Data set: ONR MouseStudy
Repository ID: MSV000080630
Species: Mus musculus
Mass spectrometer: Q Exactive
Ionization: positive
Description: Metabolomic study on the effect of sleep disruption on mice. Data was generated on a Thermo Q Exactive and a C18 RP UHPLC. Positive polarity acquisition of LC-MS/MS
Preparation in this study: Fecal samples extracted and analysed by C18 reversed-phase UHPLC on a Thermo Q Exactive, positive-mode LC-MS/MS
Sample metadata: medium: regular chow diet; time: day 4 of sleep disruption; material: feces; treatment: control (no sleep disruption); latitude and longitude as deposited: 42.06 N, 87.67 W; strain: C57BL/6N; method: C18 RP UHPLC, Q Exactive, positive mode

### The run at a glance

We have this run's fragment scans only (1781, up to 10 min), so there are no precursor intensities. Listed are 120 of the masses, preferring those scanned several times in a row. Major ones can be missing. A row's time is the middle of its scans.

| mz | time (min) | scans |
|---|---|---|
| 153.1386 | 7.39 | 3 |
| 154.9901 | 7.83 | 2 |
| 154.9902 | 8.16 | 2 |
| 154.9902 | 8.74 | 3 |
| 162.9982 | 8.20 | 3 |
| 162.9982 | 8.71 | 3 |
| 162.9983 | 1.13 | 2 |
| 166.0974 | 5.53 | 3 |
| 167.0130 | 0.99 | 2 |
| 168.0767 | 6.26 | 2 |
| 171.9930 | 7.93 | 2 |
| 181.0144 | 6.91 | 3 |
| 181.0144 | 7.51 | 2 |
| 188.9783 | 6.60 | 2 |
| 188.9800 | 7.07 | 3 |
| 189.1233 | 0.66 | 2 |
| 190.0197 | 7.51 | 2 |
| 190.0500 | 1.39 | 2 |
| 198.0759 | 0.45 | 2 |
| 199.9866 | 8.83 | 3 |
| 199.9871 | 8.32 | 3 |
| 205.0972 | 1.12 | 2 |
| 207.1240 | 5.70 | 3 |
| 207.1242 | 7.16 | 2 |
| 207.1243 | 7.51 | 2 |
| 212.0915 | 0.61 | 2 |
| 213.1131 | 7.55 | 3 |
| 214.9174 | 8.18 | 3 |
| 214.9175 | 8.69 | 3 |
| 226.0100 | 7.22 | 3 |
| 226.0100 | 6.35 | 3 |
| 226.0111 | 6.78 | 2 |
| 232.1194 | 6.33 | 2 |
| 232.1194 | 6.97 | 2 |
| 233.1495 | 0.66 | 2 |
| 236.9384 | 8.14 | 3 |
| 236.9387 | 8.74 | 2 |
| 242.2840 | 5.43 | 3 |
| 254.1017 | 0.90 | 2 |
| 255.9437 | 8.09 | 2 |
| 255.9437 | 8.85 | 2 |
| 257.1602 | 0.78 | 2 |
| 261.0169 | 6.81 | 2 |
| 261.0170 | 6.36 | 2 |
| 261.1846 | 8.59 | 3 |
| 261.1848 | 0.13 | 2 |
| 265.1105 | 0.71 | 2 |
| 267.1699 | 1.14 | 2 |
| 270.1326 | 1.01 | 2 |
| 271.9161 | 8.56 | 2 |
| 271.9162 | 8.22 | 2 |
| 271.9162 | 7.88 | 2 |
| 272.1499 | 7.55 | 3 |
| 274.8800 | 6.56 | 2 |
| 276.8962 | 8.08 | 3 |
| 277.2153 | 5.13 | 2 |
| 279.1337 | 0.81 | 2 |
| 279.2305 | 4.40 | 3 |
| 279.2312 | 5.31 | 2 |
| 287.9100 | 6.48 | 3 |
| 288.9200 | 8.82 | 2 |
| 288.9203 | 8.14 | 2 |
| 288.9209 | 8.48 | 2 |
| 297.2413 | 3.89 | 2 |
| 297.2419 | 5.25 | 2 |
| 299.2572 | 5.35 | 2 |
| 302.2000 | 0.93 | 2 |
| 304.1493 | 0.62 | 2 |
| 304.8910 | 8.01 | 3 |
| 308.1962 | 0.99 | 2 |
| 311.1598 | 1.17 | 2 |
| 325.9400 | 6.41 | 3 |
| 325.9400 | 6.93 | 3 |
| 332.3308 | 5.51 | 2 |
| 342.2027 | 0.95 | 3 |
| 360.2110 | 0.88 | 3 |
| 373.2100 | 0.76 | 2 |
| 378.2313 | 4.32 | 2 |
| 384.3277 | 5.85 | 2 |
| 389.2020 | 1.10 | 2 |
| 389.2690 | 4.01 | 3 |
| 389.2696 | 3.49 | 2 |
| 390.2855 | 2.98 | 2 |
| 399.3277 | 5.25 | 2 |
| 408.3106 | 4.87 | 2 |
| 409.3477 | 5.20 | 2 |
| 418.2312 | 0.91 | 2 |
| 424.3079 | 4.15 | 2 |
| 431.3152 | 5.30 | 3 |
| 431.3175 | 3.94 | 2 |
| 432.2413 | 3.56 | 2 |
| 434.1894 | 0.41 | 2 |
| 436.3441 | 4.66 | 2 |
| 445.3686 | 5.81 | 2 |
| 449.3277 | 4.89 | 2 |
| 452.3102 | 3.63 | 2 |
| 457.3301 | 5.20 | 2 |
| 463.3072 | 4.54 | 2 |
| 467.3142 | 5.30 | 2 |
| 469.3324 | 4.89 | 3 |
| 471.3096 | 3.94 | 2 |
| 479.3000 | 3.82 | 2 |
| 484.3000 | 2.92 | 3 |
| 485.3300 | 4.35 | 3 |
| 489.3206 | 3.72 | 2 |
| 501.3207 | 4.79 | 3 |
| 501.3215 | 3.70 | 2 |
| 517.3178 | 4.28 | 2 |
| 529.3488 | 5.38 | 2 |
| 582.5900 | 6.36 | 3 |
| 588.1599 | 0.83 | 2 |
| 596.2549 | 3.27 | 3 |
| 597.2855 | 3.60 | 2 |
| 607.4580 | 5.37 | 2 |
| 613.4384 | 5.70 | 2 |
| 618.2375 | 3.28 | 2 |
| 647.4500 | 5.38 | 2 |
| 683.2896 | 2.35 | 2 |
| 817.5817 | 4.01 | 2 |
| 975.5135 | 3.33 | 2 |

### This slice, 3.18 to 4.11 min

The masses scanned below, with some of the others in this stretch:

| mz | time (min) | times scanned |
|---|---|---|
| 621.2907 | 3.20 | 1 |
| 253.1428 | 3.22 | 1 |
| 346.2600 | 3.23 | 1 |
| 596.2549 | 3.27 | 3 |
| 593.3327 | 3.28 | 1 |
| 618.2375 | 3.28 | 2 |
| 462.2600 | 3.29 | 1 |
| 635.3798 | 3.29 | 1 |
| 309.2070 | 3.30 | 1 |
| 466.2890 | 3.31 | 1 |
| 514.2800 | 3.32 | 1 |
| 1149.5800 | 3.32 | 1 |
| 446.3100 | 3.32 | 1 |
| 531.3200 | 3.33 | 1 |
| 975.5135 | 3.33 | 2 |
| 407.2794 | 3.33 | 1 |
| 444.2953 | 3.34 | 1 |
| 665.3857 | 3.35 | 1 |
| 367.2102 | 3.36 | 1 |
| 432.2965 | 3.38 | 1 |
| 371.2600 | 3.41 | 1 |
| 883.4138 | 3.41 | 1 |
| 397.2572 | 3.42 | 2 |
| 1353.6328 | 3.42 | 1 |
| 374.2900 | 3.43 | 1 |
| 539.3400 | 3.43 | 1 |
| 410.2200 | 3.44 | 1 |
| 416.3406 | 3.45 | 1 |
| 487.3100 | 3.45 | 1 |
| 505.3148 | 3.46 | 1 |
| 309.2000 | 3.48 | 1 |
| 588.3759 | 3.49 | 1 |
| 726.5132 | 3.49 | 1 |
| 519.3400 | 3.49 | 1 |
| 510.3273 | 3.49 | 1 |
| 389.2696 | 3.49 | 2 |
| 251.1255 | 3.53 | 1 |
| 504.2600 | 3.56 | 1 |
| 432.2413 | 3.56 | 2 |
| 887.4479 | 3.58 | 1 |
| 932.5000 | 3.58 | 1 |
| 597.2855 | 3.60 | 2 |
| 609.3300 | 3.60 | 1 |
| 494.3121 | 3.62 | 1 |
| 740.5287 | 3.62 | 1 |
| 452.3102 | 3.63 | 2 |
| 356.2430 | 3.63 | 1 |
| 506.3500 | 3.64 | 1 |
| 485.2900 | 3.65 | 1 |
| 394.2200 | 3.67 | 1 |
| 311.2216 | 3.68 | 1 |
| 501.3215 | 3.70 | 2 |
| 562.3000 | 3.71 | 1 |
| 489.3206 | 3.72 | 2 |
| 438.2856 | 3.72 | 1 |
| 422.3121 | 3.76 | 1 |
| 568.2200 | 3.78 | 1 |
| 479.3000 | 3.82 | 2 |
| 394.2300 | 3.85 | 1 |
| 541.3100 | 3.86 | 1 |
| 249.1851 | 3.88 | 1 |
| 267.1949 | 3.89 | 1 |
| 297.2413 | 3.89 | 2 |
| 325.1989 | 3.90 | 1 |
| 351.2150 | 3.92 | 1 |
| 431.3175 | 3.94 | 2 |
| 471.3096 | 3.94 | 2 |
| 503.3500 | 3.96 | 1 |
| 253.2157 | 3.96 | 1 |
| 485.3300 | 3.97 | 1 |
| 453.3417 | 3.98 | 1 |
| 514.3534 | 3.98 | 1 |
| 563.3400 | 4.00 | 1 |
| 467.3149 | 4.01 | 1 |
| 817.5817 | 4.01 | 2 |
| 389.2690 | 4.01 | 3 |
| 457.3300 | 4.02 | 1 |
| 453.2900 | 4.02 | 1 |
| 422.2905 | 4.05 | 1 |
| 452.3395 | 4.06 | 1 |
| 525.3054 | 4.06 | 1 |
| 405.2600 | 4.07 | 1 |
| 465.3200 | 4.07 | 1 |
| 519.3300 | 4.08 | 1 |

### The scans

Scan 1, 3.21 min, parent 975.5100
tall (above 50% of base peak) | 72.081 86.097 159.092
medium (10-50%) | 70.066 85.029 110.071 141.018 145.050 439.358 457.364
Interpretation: Low-mass fragments fit 159.092 C10H11N2+, 86.097 C5H12N+, 85.029 C4H5O2+, 72.081 C4H10N+, 70.066 C4H8N+. No formula scored well. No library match.

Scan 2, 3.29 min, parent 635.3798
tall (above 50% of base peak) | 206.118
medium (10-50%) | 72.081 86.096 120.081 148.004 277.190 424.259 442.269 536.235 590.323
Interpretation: Neutral losses: C2H7N to 590.323. Low-mass fragments fit 120.081 C8H10N+, 86.096 C5H12N+, 72.081 C4H10N+. No formula scored well. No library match.

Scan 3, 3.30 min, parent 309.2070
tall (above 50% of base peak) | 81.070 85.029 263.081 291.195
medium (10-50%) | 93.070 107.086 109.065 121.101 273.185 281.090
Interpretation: Low-mass fragments fit 107.086 C8H11+, 93.070 C7H9+, 85.029 C4H5O2+, 81.070 C6H9+. No formula scored well. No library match.

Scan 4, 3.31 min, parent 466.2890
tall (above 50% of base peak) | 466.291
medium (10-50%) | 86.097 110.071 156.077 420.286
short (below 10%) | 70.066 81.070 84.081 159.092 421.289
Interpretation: Tentative composition C24H40N3O6+. Confidence 0.64.
Assigned peaks: m/z 70.066 C4H8N+; m/z 81.070 C6H9+; m/z 84.081 C5H10N+; m/z 86.097 C5H12N+; m/z 110.071 C5H8N3+; m/z 156.077 C6H10N3O2+; m/z 159.092 C10H11N2+; m/z 420.286 C23H38N3O4+; m/z 466.291 precursor

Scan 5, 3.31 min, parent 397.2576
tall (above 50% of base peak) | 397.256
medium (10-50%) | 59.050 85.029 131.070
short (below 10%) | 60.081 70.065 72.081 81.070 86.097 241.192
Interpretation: Low-mass fragments fit 86.097 C5H12N+, 85.029 C4H5O2+, 81.070 C6H9+, 72.081 C4H10N+, 70.065 C4H8N+, 60.081 C3H10N+, 59.050 C3H7O+. No formula scored well. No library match.

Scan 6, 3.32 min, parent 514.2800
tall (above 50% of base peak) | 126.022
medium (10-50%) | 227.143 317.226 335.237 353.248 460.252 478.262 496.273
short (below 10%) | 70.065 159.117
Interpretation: Tentatively 7-oxo-taurodeoxycholate, CC(CCC(=O)NCCS(=O)(=O)O)C1CCC2C3C(=O)CC4CC(O)CCC4(C)C3CC(O)C12C (C26H43NO7S, [M+H]+). Confidence 0.52. Likely class: Steroids and steroid derivatives.
Assigned peaks: m/z 70.065 C4H8N+; m/z 126.022 C2H8NO3S+; m/z 159.117 C12H15+; m/z 227.143 C16H19O+; m/z 317.226 C24H29+; m/z 335.237 C24H31O+; m/z 353.248 C24H33O2+; m/z 460.252 C26H38NO4S+; m/z 478.262 C26H40NO5S+; m/z 496.273 C26H42NO6S+
Structure candidates for C26H43NO7S [M+H]+, most likely first: 7-oxo-taurodeoxycholate, CC(CCC(=O)NCCS(=O)(=O)O)C1CCC2C3C(=O)CC4CC(O)CCC4(C)C3CC(O)C12C: 52%; other: 48%

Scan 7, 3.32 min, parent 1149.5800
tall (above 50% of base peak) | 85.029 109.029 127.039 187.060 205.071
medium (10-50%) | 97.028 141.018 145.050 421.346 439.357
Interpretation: Low-mass fragments fit 85.029 C4H5O2+. No formula scored well. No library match.

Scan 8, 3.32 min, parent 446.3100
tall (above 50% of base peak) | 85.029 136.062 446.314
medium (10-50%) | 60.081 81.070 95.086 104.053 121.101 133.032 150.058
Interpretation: Tentative composition C23H44NO7+. Confidence 0.88. Likely class: Fatty Acyls. A better scan would help confirm this.
Assigned peaks: m/z 60.081 C3H10N+; m/z 81.070 C6H9+; m/z 85.029 C4H5O2+; m/z 95.086 C7H11+; m/z 446.314 precursor

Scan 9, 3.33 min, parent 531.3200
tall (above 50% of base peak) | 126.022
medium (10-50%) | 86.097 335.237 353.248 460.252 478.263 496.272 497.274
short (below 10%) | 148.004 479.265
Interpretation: Low-mass fragments fit 86.097 C5H12N+. Ranked ion formulas (unconfirmed): C33H43N2O4+, score 0.12. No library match.

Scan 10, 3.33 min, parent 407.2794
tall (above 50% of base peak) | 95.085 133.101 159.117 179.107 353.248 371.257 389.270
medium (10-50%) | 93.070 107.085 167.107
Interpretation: Neutral losses: H2O to 389.270, 2 H2O to 371.257, 3 H2O to 353.248. Low-mass fragments fit 159.117 C12H15+, 133.101 C10H13+, 107.085 C8H11+, 95.085 C7H11+, 93.070 C7H9+. No formula scored well. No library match.

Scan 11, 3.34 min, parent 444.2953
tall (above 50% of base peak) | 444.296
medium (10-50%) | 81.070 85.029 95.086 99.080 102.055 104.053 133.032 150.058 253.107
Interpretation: Likely formula C23H41NO7 ([M+H]+, ion C23H42NO7+). A better scan would help confirm this. Confidence 0.72.
Assigned peaks: m/z 81.070 C6H9+; m/z 85.029 C4H5O2+; m/z 95.086 C7H11+; m/z 99.080 C6H11O+; m/z 102.055 C4H8NO2+; m/z 444.296 precursor

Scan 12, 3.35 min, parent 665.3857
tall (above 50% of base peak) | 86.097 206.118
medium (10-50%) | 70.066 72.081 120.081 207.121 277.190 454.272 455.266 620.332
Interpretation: Low-mass fragments fit 120.081 C8H10N+, 86.097 C5H12N+, 72.081 C4H10N+, 70.066 C4H8N+. No formula scored well. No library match.

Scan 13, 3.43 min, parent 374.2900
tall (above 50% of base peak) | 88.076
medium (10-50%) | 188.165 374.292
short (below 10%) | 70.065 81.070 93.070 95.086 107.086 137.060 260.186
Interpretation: Tentative composition C20H40NO5+. A better scan would help confirm this. Confidence 0.74.
Assigned peaks: m/z 70.065 C4H8N+; m/z 81.070 C6H9+; m/z 88.076 C4H10NO+; m/z 93.070 C7H9+; m/z 95.086 C7H11+; m/z 107.086 C8H11+; m/z 137.060 C8H9O2+; m/z 188.165 C10H22NO2+; m/z 260.186 C13H26NO4+; m/z 374.292 precursor

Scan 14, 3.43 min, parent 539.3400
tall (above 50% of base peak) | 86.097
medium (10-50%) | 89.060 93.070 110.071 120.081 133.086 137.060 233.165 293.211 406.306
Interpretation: Low-mass fragments fit 120.081 C8H10N+, 93.070 C7H9+, 89.060 C4H9O2+, 86.097 C5H12N+. No formula scored well. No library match.

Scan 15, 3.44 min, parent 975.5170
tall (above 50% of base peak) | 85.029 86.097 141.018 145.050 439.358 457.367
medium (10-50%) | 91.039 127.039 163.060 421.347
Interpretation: Low-mass fragments fit 91.039 C3H7O3+, 86.097 C5H12N+, 85.029 C4H5O2+. No formula scored well. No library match.

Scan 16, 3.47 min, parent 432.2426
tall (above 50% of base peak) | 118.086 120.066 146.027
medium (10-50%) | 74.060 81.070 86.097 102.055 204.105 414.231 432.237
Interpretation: Tentative composition C21H38NO6S+. A better scan would help confirm this. Confidence 0.77.
Assigned peaks: m/z 74.060 C3H8NO+; m/z 81.070 C6H9+; m/z 86.097 C5H12N+; m/z 102.055 C4H8NO2+; m/z 118.086 C5H12NO2+; m/z 120.066 C4H10NO3+; m/z 146.027 C5H8NO2S+; m/z 204.105 C9H18NO2S+; m/z 414.231 C21H36NO5S+; m/z 432.237 precursor

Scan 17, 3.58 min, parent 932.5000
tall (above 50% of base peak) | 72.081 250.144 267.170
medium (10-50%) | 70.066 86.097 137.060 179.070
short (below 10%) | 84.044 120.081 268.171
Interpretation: Low-mass fragments fit 120.081 C8H10N+, 86.097 C5H12N+, 84.044 C4H6NO+, 72.081 C4H10N+, 70.066 C4H8N+. No formula scored well. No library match.

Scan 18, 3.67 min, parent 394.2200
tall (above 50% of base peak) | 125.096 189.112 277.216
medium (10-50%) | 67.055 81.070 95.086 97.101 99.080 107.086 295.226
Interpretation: Low-mass fragments fit 107.086 C8H11+, 97.101 C7H13+, 95.086 C7H11+, 81.070 C6H9+, 67.055 C5H7+. Ranked ion formulas (unconfirmed): C21H32NO6+, score 0.24. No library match.

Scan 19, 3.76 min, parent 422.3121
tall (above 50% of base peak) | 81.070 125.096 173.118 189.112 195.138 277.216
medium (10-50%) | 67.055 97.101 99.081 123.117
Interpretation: Likely the lipid MG 18:1;O3 (C21H40O7, [M+NH4]+). Confidence 0.84.
Assigned peaks: m/z 67.055 C5H7+; m/z 81.070 C6H9+; m/z 97.101 C7H13+; m/z 99.081 C6H11O+; m/z 123.117 C9H15+; m/z 125.096 C8H13O+; m/z 173.118 C9H17O3+; m/z 189.112 C9H17O4+; m/z 195.138 C12H19O2+; m/z 277.216 C18H29O2+

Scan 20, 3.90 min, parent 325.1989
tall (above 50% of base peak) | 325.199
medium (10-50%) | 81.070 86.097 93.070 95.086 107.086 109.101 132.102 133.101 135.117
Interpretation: Low-mass fragments fit 135.117 C10H15+, 133.101 C10H13+, 109.101 C8H13+, 107.086 C8H11+, 95.086 C7H11+, 93.070 C7H9+, 86.097 C5H12N+, 81.070 C6H9+. No formula scored well. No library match.

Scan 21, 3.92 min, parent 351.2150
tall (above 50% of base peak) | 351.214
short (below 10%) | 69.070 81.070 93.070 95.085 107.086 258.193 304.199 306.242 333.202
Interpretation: Low-mass fragments fit 107.086 C8H11+, 95.085 C7H11+, 93.070 C7H9+, 81.070 C6H9+, 69.070 C5H9+. No formula scored well. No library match.

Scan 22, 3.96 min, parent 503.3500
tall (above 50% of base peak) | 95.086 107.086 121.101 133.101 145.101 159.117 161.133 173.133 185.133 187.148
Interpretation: Low-mass fragments fit 173.133 C13H17+, 161.133 C12H17+, 159.117 C12H15+, 145.101 C11H13+, 133.101 C10H13+, 107.086 C8H11+, 95.086 C7H11+. Ranked ion formulas (unconfirmed): C27H52O6P+, score 0.37; C34H47O3+, score 0.35. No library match.

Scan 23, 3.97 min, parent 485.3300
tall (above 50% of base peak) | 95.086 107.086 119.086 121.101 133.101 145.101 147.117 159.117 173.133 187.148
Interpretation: Likely formula C30H44O5 ([M+H]+, ion C30H45O5+). Confidence 0.84.
Assigned peaks: m/z 95.086 C7H11+; m/z 107.086 C8H11+; m/z 119.086 C9H11+; m/z 133.101 C10H13+; m/z 145.101 C11H13+; m/z 147.117 C11H15+; m/z 159.117 C12H15+; m/z 173.133 C13H17+; m/z 187.148 C14H19+

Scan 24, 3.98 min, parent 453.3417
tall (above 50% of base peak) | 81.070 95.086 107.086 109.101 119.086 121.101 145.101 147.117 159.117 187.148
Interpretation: Low-mass fragments fit 159.117 C12H15+, 147.117 C11H15+, 145.101 C11H13+, 119.086 C9H11+, 109.101 C8H13+, 107.086 C8H11+, 95.086 C7H11+, 81.070 C6H9+. Ranked ion formulas (unconfirmed): C23H49O8+, score 0.30. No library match.

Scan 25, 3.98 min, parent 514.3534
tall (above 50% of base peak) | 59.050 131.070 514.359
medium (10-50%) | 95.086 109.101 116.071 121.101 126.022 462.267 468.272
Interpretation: Low-mass fragments fit 116.071 C5H10NO2+, 109.101 C8H13+, 95.086 C7H11+, 59.050 C3H7O+. Ranked ion formulas (unconfirmed): C31H48NO5+, score 0.35. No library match.

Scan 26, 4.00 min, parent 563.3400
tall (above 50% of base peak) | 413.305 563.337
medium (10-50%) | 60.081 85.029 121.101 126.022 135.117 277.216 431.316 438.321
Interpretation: Tentative composition C27H51N2O8S+. A better scan would help confirm this. Confidence 0.69.
Assigned peaks: m/z 60.081 C3H10N+; m/z 85.029 C4H5O2+; m/z 126.022 C2H8NO3S+; m/z 135.117 C10H15+; m/z 277.216 C18H29O2+; m/z 431.316 C24H47O4S+; m/z 438.321 C25H44NO5+; m/z 563.337 precursor
Structure candidates for C27H50N2O8S [M+H]+, most likely first: C[N+](C)(C)CC(CC(=O)[O-])OC(=O)CCCCCCCC=CCCCCCCCC(=O)NCCS(=O)(=O)O (in silico): 12%; other: 88%

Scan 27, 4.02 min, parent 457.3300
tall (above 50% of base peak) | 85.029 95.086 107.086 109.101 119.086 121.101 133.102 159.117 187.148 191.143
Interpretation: Tentative composition C29H45O4+. Confidence 0.79.
Assigned peaks: m/z 85.029 C4H5O2+; m/z 95.086 C7H11+; m/z 107.086 C8H11+; m/z 109.101 C8H13+; m/z 119.086 C9H11+; m/z 133.102 C10H13+; m/z 159.117 C12H15+; m/z 187.148 C14H19+; m/z 191.143 C13H19O+

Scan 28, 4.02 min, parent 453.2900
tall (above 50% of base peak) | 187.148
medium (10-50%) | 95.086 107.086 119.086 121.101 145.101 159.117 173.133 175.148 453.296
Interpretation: Low-mass fragments fit 173.133 C13H17+, 159.117 C12H15+, 145.101 C11H13+, 119.086 C9H11+, 107.086 C8H11+, 95.086 C7H11+. Ranked ion formulas (unconfirmed): C31H37N2O+, score 0.15. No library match.

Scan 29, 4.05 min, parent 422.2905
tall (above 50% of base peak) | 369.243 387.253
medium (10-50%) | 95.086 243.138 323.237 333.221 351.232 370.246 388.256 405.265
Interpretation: Tentatively 3a-7,12-diketo-cholanic-acid, CC(CCC(=O)O)C1CCC2C3C(=O)CC4CC(O)CCC4(C)C3CC(=O)C12C or a related isomer (C24H36O5, [M+NH4]+). Confidence 0.67. Likely class: Steroids and steroid derivatives.
Assigned peaks: m/z 95.086 C7H11+; m/z 323.237 C23H31O+; m/z 333.221 C24H29O+; m/z 351.232 C24H31O2+; m/z 369.243 C24H33O3+; m/z 387.253 C24H35O4+; m/z 405.265 C24H37O5+
Structure candidates for C24H36O5 [M+NH4]+, most likely first: 3a-7,12-diketo-cholanic-acid, CC(CCC(=O)O)C1CCC2C3C(=O)CC4CC(O)CCC4(C)C3CC(=O)C12C: 45%; other: 55%

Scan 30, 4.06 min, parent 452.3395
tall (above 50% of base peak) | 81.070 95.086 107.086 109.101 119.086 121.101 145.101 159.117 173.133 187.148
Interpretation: Tentative composition C26H46NO5+. A better scan would help confirm this. Confidence 0.83.
Assigned peaks: m/z 81.070 C6H9+; m/z 95.086 C7H11+; m/z 107.086 C8H11+; m/z 109.101 C8H13+; m/z 119.086 C9H11+; m/z 145.101 C11H13+; m/z 159.117 C12H15+; m/z 173.133 C13H17+; m/z 187.148 C14H19+

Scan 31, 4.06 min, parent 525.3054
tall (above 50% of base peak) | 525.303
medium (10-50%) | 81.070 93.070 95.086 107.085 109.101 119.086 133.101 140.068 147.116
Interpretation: Low-mass fragments fit 147.116 C11H15+, 133.101 C10H13+, 119.086 C9H11+, 109.101 C8H13+, 107.085 C8H11+, 95.086 C7H11+, 93.070 C7H9+, 81.070 C6H9+. No formula scored well. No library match.

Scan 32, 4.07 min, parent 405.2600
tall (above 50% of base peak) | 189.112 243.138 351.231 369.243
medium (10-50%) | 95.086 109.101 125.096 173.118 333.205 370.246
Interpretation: Likely formula C24H36O5 ([M+H]+, ion C24H37O5+). Confidence 0.81.
Assigned peaks: m/z 95.086 C7H11+; m/z 109.101 C8H13+; m/z 125.096 C8H13O+; m/z 173.118 C9H17O3+; m/z 189.112 C9H17O4+; m/z 243.138 C16H19O2+; m/z 333.205 C20H29O4+; m/z 351.231 C24H31O2+; m/z 369.243 C24H33O3+
Structure candidates for C24H36O5 [M+H]+, most likely first: 3alpha,11-Dihydroxy-12-oxo-5beta-chol-9(11)-en-24-oic Acid, CC(CCC(=O)O)C1CCC2C3CCC4CC(O)CCC4(C)C3=C(O)C(=O)C12C: 9%; 2beta,3beta-Dihydroxy-6-oxo-5alpha-chol-7-en-24-oic acid, CC(CCC(=O)O)C1CCC2C3=CC(=O)C4CC(O)C(O)CC4(C)C3CCC21C: 5%; 6,7-diketolithocholic acid, CC(CCC(=O)O)C1CCC2C3C(=O)C(=O)C4CC(O)CCC4(C)C3CCC12C: 5%; other: 81%

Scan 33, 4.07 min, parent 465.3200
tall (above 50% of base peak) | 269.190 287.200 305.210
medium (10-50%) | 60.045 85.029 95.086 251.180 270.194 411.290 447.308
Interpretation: Likely formula C27H44O6 ([M+H]+, ion C27H45O6+). Confidence 0.95.
Assigned peaks: m/z 85.029 C4H5O2+; m/z 95.086 C7H11+; m/z 251.180 C19H23+; m/z 287.200 C19H27O2+; m/z 305.210 C19H29O3+; m/z 411.290 C27H39O3+; m/z 447.308 C27H43O5+
Structure candidates for C27H44O6 [M+H]+, most likely first: atroviolacegenin, CC1C2C(CC3C4CC(O)C5CC(O)C(O)CC5(C)C4CCC32C)OC12CCC(CO)CO2: 10%; other: 90%

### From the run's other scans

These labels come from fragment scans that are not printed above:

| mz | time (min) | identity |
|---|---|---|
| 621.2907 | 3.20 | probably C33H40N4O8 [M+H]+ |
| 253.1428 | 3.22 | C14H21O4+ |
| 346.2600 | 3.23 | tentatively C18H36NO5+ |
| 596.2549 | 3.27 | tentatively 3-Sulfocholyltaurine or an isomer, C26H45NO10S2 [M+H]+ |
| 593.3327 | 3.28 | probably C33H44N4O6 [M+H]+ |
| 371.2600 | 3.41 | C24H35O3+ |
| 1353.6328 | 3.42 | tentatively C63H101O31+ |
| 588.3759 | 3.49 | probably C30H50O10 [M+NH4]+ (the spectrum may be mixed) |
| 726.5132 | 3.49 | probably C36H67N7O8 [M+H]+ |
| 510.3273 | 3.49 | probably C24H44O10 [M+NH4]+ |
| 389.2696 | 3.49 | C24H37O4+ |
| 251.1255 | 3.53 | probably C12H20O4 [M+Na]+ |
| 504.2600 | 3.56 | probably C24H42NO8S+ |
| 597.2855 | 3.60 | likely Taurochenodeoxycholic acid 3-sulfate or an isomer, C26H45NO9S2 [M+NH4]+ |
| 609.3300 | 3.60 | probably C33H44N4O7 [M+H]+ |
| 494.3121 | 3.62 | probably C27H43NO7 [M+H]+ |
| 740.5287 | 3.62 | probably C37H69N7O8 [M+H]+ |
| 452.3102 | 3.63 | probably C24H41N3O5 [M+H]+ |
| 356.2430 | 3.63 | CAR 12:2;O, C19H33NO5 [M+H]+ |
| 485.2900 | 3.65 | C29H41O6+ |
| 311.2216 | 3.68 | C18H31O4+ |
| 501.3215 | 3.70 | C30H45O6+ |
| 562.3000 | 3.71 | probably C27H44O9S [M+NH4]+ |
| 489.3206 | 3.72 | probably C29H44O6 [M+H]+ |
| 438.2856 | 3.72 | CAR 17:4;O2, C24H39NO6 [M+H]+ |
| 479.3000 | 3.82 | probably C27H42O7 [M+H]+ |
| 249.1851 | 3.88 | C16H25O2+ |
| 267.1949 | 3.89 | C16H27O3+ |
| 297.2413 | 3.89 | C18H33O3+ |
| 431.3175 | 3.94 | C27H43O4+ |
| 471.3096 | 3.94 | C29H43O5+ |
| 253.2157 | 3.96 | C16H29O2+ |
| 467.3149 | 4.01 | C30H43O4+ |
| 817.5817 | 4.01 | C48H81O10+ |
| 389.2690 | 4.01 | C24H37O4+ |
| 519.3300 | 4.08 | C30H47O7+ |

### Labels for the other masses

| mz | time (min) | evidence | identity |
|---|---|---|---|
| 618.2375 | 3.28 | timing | probably [M+Na]+ of the molecule that gives 596.2549 (tentatively 3-Sulfocholyltaurine or an isomer) |
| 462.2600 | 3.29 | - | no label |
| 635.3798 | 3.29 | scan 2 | no label |
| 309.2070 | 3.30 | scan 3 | no label |
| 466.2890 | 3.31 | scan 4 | tentatively C24H40N3O6+ |
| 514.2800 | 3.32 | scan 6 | tentatively 7-oxo-taurodeoxycholate, C26H43NO7S [M+H]+ |
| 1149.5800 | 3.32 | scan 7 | no label |
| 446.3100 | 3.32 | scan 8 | tentatively C23H44NO7+ |
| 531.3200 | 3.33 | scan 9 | no label |
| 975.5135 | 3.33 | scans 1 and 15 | no label |
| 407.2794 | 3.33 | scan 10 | no label |
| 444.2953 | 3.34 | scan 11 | probably C23H41NO7 [M+H]+ |
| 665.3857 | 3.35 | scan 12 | no label |
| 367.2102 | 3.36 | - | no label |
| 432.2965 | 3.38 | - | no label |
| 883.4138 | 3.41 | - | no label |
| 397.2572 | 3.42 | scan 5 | no label |
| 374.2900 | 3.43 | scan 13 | tentatively C20H40NO5+ |
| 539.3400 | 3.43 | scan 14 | no label |
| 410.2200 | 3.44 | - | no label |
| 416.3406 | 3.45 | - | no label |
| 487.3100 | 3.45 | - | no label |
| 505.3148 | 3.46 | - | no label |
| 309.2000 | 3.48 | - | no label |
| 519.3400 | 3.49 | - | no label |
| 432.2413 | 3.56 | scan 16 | tentatively C21H38NO6S+ |
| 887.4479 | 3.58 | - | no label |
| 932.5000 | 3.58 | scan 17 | no label |
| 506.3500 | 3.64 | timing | probably [M+NH4]+ of the molecule that gives 489.3206 (C29H44O6) |
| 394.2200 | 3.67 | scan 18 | no label |
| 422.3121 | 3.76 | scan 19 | likely MG 18:1;O3, C21H40O7 [M+NH4]+ |
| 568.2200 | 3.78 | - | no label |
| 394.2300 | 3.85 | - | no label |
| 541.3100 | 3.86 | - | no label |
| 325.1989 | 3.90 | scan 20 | no label |
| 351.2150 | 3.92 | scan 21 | no label |
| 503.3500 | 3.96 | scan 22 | no label |
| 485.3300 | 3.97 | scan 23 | probably C30H44O5 [M+H]+ |
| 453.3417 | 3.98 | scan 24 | no label |
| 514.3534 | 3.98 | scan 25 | no label |
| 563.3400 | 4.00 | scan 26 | tentatively C27H51N2O8S+ |
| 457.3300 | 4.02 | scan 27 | tentatively C29H45O4+ |
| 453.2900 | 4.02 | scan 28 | no label |
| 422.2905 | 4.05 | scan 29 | tentatively 3a-7,12-diketo-cholanic-acid or an isomer, C24H36O5 [M+NH4]+ |
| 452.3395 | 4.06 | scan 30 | tentatively C26H46NO5+ |
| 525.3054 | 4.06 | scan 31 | no label |
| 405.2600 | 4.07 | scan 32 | probably C24H36O5 [M+H]+ |
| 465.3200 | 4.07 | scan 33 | probably C27H44O6 [M+H]+ |

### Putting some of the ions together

- At 3.27 min, 2 masses probably come from one molecule, tentatively 3-Sulfocholyltaurine or an isomer (C26H45NO10S2): 596.2549 [M+H]+ and 618.2375 [M+Na]+.
- At 3.72 min, 2 masses probably come from one molecule, C29H44O6: 489.3206 [M+H]+ and 506.3500 [M+NH4]+.